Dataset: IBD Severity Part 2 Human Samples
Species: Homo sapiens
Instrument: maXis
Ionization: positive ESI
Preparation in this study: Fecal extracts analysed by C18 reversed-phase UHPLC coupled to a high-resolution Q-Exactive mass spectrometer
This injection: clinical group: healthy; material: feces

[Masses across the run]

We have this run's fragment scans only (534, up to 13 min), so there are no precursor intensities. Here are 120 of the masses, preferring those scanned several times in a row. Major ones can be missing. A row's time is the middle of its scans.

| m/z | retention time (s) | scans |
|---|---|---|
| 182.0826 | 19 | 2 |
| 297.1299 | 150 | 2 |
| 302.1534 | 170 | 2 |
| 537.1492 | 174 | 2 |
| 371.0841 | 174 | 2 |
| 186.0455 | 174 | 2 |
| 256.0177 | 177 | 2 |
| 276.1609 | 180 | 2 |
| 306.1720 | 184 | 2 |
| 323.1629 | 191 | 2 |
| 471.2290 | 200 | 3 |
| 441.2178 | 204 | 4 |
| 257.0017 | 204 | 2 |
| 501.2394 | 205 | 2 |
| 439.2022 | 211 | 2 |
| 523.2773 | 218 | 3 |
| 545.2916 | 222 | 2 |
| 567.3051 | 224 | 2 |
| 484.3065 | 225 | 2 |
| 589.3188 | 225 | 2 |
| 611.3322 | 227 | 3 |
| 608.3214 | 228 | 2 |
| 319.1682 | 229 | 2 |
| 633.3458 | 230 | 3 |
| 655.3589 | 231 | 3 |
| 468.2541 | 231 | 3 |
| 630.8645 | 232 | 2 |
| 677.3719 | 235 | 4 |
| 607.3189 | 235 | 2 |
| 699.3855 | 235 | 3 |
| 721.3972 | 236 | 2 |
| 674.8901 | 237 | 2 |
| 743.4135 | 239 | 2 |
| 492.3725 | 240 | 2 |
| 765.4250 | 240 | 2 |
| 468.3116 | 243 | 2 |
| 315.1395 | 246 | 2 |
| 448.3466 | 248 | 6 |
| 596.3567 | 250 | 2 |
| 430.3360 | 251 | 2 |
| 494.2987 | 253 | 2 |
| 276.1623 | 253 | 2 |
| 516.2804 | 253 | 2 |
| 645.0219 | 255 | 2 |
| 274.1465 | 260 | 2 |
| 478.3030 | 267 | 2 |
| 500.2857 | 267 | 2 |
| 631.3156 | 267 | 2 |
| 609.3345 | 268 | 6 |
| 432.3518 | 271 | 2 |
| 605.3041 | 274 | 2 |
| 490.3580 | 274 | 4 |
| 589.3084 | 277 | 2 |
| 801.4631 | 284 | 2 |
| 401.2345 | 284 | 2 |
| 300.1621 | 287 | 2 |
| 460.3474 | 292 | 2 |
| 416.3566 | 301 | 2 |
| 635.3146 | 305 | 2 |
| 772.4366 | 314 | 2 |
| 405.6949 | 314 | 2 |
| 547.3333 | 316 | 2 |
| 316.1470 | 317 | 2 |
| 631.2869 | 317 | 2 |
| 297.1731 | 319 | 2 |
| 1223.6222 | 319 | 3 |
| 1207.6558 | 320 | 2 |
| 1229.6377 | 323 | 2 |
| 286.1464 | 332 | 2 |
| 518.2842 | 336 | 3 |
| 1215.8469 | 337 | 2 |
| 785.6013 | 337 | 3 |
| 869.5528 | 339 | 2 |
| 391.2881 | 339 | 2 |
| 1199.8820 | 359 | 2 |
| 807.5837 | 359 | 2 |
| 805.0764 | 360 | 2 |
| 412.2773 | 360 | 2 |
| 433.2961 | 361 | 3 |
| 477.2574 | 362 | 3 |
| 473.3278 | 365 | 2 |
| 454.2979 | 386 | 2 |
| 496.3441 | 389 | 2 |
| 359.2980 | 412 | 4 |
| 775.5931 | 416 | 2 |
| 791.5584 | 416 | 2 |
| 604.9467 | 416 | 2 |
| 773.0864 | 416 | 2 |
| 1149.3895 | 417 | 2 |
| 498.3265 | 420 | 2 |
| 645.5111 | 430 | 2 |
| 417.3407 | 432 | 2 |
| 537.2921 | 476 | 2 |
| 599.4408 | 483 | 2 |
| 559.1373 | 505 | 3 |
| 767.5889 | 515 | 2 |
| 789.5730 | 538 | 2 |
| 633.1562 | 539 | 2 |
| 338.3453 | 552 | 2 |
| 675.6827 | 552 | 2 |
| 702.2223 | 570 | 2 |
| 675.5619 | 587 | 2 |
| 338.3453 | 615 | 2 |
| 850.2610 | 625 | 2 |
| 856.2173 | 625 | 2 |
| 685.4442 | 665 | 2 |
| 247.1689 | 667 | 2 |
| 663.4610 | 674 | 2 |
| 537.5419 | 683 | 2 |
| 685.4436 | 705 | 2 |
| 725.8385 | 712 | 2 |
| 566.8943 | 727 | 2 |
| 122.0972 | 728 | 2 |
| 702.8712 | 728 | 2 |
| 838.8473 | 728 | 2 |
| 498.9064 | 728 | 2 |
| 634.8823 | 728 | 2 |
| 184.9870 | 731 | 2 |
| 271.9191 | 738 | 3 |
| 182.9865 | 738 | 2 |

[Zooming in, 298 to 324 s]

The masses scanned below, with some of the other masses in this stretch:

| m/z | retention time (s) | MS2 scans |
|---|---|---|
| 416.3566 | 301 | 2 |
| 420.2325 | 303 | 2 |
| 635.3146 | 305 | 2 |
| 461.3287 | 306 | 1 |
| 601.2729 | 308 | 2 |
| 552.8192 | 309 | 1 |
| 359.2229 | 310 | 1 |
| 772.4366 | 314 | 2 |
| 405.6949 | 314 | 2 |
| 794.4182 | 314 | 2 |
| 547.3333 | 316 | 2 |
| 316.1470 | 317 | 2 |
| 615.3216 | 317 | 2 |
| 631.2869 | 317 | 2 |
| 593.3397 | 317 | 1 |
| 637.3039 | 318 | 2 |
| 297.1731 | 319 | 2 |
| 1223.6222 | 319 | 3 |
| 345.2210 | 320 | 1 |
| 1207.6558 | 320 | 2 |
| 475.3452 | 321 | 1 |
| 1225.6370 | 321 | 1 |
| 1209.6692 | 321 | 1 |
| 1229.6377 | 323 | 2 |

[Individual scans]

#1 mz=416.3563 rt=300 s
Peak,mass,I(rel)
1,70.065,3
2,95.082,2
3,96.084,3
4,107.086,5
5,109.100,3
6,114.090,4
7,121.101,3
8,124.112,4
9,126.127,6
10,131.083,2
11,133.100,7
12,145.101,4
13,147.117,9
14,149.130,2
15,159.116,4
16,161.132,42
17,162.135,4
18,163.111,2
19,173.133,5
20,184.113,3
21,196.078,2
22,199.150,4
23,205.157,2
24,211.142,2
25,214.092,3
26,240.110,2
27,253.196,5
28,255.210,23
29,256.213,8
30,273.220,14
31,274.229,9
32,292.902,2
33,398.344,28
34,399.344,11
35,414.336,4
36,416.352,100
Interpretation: [M+H]+ of C27H45NO2, probably Tomatidine, CC1CCC2(NC1)OC1CC3C4CCC5CC(O)CCC5(C)C4CCC3(C)C1C2C. Likely class: Steroids and steroid derivatives.
Ranked candidates for C27H45NO2 [M+H]+:
- Tomatidine, CC1CCC2(NC1)OC1CC3C4CCC5CC(O)CCC5(C)C4CCC3(C)C1C2C: 87%
- not listed: 13%
Fragment ions:
- 416.352 precursor
- 398.344 C27H44NO+ loss of H2O
- 273.220 C19H29O+ loss of C8H17NO
- 255.210 C19H27+ loss of C8H19NO2
- 205.157 C14H21O+
- 184.113 C13H14N+
- 173.133 C13H17+
- 163.111 C11H15O+
- 161.132 C12H17+
- 159.116 C12H15+
- 147.117 C11H15+
- 145.101 C11H13+
- 133.100 C10H13+
- 131.083 C10H11+
- 126.127 C8H16N+
- 124.112 C8H14N+
- 121.101 C9H13+
- 114.090 C6H12NO+
- 109.100 C8H13+
- 107.086 C8H11+
- 70.065 C4H8N+

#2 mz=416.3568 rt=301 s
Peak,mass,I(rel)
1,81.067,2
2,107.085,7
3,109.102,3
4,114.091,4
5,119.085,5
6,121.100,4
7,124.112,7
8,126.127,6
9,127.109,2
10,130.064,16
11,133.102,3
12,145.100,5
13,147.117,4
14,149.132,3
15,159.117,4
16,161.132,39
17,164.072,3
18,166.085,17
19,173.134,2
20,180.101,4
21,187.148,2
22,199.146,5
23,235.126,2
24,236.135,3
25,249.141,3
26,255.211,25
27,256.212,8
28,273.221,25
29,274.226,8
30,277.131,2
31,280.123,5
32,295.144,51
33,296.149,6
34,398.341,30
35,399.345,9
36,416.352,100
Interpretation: Tentative composition C27H46NO2+. This scan alone may not settle the call.
Fragment ions:
- 416.352 precursor
- 398.341 C27H44NO+ loss of H2O
- 273.221 C19H29O+ loss of C8H17NO
- 255.211 C19H27+ loss of C8H19NO2
- 199.146 C15H19+
- 187.148 C14H19+
- 180.101 C10H14NO2+
- 166.085 C9H12NO2+
- 164.072 C9H10NO2+
- 161.132 C12H17+
- 159.117 C12H15+
- 149.132 C11H17+
- 147.117 C11H15+
- 145.100 C11H13+
- 133.102 C10H13+
- 130.064 C9H8N+
- 127.109 C8H15O+
- 126.127 C8H16N+
- 124.112 C8H14N+
- 121.100 C9H13+
- 119.085 C9H11+
- 114.091 C6H12NO+
- 109.102 C8H13+
- 107.085 C8H11+

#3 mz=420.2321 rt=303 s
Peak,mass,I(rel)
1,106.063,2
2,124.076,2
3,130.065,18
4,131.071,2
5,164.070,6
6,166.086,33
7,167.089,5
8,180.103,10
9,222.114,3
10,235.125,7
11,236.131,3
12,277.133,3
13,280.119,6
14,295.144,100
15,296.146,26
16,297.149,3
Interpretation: Tentative composition C25H30N3O3+.
Fragment ions:
- 235.125 C16H15N2+ loss of C9H15NO3
- 180.103 C10H14NO2+
- 166.086 C9H12NO2+
- 164.070 C9H10NO2+
- 130.065 C9H8N+

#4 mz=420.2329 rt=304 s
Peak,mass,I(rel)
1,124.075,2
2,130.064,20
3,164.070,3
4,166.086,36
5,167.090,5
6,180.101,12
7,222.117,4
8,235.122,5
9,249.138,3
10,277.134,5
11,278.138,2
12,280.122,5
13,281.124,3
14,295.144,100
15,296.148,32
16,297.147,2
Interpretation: Tentative composition C25H30N3O3+.
Fragment ions:
- 277.134 C18H17N2O+ loss of C7H13NO2
- 235.122 C16H15N2+ loss of C9H15NO3
- 180.101 C10H14NO2+
- 166.086 C9H12NO2+
- 130.064 C9H8N+

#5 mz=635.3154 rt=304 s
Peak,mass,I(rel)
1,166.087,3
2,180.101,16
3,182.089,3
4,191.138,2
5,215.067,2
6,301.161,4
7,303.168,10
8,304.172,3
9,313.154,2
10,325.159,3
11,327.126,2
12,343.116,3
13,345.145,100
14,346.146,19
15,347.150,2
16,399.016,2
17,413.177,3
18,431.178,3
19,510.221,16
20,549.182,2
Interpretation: Tentative composition C34H43N4O8+. This scan alone may not settle the call.
Fragment ions:
- 180.101 C10H14NO2+

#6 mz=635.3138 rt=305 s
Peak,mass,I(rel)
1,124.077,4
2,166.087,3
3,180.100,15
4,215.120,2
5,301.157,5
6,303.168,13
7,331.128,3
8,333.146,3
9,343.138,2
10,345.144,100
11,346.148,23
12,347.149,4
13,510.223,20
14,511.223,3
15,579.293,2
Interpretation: Tentative composition C34H43N4O8+. This scan alone may not settle the call.
Fragment ions:
- 124.077 C7H10NO+

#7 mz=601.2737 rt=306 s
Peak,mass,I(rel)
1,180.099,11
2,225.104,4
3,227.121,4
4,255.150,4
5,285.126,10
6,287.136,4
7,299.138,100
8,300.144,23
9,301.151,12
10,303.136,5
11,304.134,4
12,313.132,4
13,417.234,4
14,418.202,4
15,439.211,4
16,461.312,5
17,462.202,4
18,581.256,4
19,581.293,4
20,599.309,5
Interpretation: Ion C33H37N4O7+, likely [M+H]+ of C33H36N4O7; structure open. Likely class: Tetrapyrroles and derivatives. This scan alone may not settle the call.
Fragment ions:
- 439.211 C27H27N4O2+ loss of C6H10O5
- 299.138 C17H19N2O3+
- 285.126 C21H17O+
- 227.121 C7H19N2O6+

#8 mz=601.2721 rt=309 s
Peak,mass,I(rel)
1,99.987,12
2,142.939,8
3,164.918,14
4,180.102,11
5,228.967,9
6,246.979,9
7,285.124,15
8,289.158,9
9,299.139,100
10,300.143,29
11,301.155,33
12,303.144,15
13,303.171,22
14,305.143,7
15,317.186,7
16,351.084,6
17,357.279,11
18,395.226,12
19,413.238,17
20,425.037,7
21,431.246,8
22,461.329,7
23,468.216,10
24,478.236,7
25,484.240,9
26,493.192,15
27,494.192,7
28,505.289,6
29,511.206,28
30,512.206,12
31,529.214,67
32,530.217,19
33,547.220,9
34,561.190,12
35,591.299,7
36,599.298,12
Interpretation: Ion C33H37N4O7+, likely [M+H]+ of C33H36N4O7; structure open. This scan alone may not settle the call.
Fragment ions:
- 547.220 C29H31N4O7+ loss of C4H6
- 512.206 C31H30NO6+ loss of C2H7N3O
- 493.192 C27H29N2O7+ loss of C6H8N2
- 305.143 C11H21N4O6+
- 289.158 C21H21O+
- 180.102 C10H14NO2+

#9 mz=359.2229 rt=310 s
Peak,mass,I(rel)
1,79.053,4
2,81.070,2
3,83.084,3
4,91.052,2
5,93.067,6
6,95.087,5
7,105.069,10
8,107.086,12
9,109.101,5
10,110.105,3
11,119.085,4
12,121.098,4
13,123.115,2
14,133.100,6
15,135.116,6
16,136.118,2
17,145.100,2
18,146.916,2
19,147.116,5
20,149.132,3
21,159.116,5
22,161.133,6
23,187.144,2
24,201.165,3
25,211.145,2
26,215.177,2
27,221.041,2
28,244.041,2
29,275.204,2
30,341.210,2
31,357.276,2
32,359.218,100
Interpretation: Tentative composition C22H31O4+.
Fragment ions:
- 359.218 precursor
- 341.210 C22H29O3+ loss of H2O
- 215.177 C16H23+ loss of C6H8O4
- 211.145 C16H19+ loss of C6H12O4
- 201.165 C15H21+ loss of C7H10O4
- 161.133 C12H17+ loss of C10H14O4
- 159.116 C12H15+
- 149.132 C11H17+
- 147.116 C11H15+
- 145.100 C11H13+
- 135.116 C10H15+
- 133.100 C10H13+
- 123.115 C9H15+
- 119.085 C9H11+
- 109.101 C8H13+
- 107.086 C8H11+
- 105.069 C8H9+
- 91.052 C7H7+
- 83.084 C6H11+
- 81.070 C6H9+
- 79.053 C6H7+

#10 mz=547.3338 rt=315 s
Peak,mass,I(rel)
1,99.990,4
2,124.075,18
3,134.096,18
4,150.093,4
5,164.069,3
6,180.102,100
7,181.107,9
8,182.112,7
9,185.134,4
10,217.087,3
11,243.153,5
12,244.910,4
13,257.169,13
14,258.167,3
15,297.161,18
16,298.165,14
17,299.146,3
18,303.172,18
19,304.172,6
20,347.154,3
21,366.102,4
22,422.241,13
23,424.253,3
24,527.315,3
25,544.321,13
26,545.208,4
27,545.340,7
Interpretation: Tentative composition C32H43N4O4+. This scan alone may not settle the call.
Fragment ions:
- 185.134 C14H17+
- 182.112 C5H16N3O4+
- 180.102 C10H14NO2+
- 134.096 C9H12N+
- 124.075 C7H10NO+

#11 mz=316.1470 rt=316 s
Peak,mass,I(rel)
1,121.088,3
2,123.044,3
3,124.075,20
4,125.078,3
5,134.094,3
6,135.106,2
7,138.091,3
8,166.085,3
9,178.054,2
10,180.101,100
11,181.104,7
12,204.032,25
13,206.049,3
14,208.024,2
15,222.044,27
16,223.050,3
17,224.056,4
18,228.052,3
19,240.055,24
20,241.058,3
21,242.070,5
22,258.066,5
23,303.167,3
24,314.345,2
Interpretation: Likely calcium adduct ion: CaC13H26NO5+.

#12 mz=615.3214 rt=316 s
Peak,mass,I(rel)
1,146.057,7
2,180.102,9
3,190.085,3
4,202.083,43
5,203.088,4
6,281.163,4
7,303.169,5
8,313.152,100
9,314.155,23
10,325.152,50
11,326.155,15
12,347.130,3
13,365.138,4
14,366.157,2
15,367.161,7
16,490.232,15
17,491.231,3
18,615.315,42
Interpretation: Tentatively Urobilinogen, CCC1=C(C)C(Cc2[nH]c(Cc3[nH]c(CC4NC(=O)C(C)=C4CC)c(C)c3CCC(=O)O)c(CCC(=O)O)c2C)NC1=O (C33H44N4O6, [M+Na]+). This scan alone may not settle the call.
Ranked candidates for C33H44N4O6 [M+Na]+:
- Urobilinogen, CCC1=C(C)C(Cc2[nH]c(Cc3[nH]c(CC4NC(=O)C(C)=C4CC)c(C)c3CCC(=O)O)c(CCC(=O)O)c2C)NC1=O: 53%
- CCC1=C(C)C(Cc2[nH]c(Cc3[nH]c(CC4NC(=O)C(CC)=C4C)c(C)c3CCC(=O)O)c(CCC(=O)O)c2C)NC1=O: 6%
- not listed: 41%
Fragment ions:
- 615.315 precursor
- 180.102 C10H14NO2+

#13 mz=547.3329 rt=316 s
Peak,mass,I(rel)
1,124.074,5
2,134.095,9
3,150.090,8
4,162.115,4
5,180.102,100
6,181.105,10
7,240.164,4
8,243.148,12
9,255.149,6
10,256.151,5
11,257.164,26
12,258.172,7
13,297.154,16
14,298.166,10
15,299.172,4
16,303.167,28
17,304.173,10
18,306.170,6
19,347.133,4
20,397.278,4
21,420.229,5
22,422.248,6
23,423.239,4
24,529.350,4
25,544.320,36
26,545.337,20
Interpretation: Tentative composition C32H43N4O4+. This scan alone may not settle the call.
Fragment ions:
- 422.248 C30H32NO+
- 306.170 C17H24NO4+
- 303.167 C17H23N2O3+
- 297.154 C13H21N4O4+
- 257.164 C16H21N2O+
- 256.151 C13H22NO4+
- 255.149 C16H19N2O+
- 243.148 C15H19N2O+
- 180.102 C10H14NO2+
- 150.090 C9H12NO+
- 134.095 C9H12N+
- 124.074 C7H10NO+

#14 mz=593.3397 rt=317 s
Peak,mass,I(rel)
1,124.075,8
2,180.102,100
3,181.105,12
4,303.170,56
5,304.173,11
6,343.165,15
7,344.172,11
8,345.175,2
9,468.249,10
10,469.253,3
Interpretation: Appears at about the same time as scan 12, and together they fit one molecule, C33H44N4O6, as [M+Na]+ there and [M+H]+ here. So this ion is probably C33H45N4O6+.
Ranked candidates for C33H44N4O6 [M+H]+:
- Urobilinogen, CCC1=C(C)C(Cc2[nH]c(Cc3[nH]c(CC4NC(=O)C(C)=C4CC)c(C)c3CCC(=O)O)c(CCC(=O)O)c2C)NC1=O: 34%
- CCC1=C(C)C(Cc2[nH]c(Cc3[nH]c(CC4NC(=O)C(CC)=C4C)c(C)c3CCC(=O)O)c(CCC(=O)O)c2C)NC1=O: 4%
- not listed: 62%
Fragment ions:
- 180.102 C10H14NO2+
- 124.075 C7H10NO+

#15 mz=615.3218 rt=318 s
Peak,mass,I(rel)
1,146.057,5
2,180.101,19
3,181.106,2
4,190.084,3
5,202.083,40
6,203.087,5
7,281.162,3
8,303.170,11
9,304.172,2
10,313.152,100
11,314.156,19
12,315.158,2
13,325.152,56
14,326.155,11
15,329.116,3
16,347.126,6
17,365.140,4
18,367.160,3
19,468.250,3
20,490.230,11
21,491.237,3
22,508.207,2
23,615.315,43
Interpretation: Tentatively Urobilinogen, CCC1=C(C)C(Cc2[nH]c(Cc3[nH]c(CC4NC(=O)C(C)=C4CC)c(C)c3CCC(=O)O)c(CCC(=O)O)c2C)NC1=O (C33H44N4O6, [M+Na]+). This scan alone may not settle the call.
Ranked candidates for C33H44N4O6 [M+Na]+:
- Urobilinogen, CCC1=C(C)C(Cc2[nH]c(Cc3[nH]c(CC4NC(=O)C(C)=C4CC)c(C)c3CCC(=O)O)c(CCC(=O)O)c2C)NC1=O: 51%
- CCC1=C(C)C(Cc2[nH]c(Cc3[nH]c(CC4NC(=O)C(CC)=C4C)c(C)c3CCC(=O)O)c(CCC(=O)O)c2C)NC1=O: 6%
- not listed: 43%
Fragment ions:
- 615.315 precursor
- 180.101 C10H14NO2+

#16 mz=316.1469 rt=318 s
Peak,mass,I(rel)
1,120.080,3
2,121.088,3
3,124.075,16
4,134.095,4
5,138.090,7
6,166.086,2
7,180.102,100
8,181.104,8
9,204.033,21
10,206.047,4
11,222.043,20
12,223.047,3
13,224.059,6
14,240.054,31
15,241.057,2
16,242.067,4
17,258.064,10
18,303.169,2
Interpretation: Likely calcium adduct ion: CaC13H26NO5+.

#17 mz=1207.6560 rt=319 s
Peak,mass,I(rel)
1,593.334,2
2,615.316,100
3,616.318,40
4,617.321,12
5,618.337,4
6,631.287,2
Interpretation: Comes out with scan 12, and the two masses fit one molecule, C33H44N4O6, as [M+Na]+ there and [2M+Na]+ here. The ion is then C66H88N8NaO12+.

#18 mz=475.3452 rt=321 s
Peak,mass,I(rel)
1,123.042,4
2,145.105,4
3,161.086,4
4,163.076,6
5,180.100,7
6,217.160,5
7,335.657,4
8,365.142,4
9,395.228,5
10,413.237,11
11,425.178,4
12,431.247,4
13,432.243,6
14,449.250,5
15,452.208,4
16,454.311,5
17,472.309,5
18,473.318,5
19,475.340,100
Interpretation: Tentative composition C27H48NaO5+. Another ion of the same compound would help confirm this.

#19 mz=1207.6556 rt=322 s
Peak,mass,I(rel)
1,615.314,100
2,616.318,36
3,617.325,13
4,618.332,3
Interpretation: Appears at about the same time as scan 12, and together they fit one molecule, C33H44N4O6, as [M+Na]+ there and [2M+Na]+ here. That would make the ion C66H88N8NaO12+.

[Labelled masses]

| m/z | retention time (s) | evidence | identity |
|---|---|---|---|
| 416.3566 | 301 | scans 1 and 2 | likely Tomatidine, C27H45NO2 [M+H]+ |
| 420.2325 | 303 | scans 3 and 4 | tentatively C25H30N3O3+ |
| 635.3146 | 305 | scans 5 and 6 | tentatively C34H43N4O8+ |
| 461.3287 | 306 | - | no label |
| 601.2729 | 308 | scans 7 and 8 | probably C33H36N4O7 [M+H]+ |
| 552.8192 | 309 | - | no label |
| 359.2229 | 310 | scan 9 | tentatively C22H31O4+ |
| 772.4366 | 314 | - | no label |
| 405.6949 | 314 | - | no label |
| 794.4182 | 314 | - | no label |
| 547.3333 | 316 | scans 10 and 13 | tentatively C32H43N4O4+ |
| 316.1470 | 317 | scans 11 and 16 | probably a calcium adduct ion |
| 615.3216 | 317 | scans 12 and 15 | tentatively Urobilinogen, C33H44N4O6 [M+Na]+ |
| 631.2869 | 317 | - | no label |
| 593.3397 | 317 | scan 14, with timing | probably [M+H]+ of the molecule that gives 615.3216 (tentatively Urobilinogen) |
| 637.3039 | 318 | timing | probably [M+2Na-H]+ of the molecule that gives 615.3216 (tentatively Urobilinogen) |
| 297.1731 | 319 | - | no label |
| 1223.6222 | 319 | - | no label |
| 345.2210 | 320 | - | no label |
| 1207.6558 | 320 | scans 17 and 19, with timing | probably [2M+Na]+ of the molecule that gives 615.3216 (tentatively Urobilinogen) |
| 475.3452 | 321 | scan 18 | tentatively C27H48NaO5+ |
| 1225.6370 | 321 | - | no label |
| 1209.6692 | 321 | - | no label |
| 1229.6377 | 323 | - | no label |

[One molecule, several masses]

- At 317 s, 4 masses probably come from one molecule, tentatively Urobilinogen (C33H44N4O6): 615.3216 [M+Na]+, 593.3397 [M+H]+, 637.3039 [M+2Na-H]+ and 1207.6558 [2M+Na]+.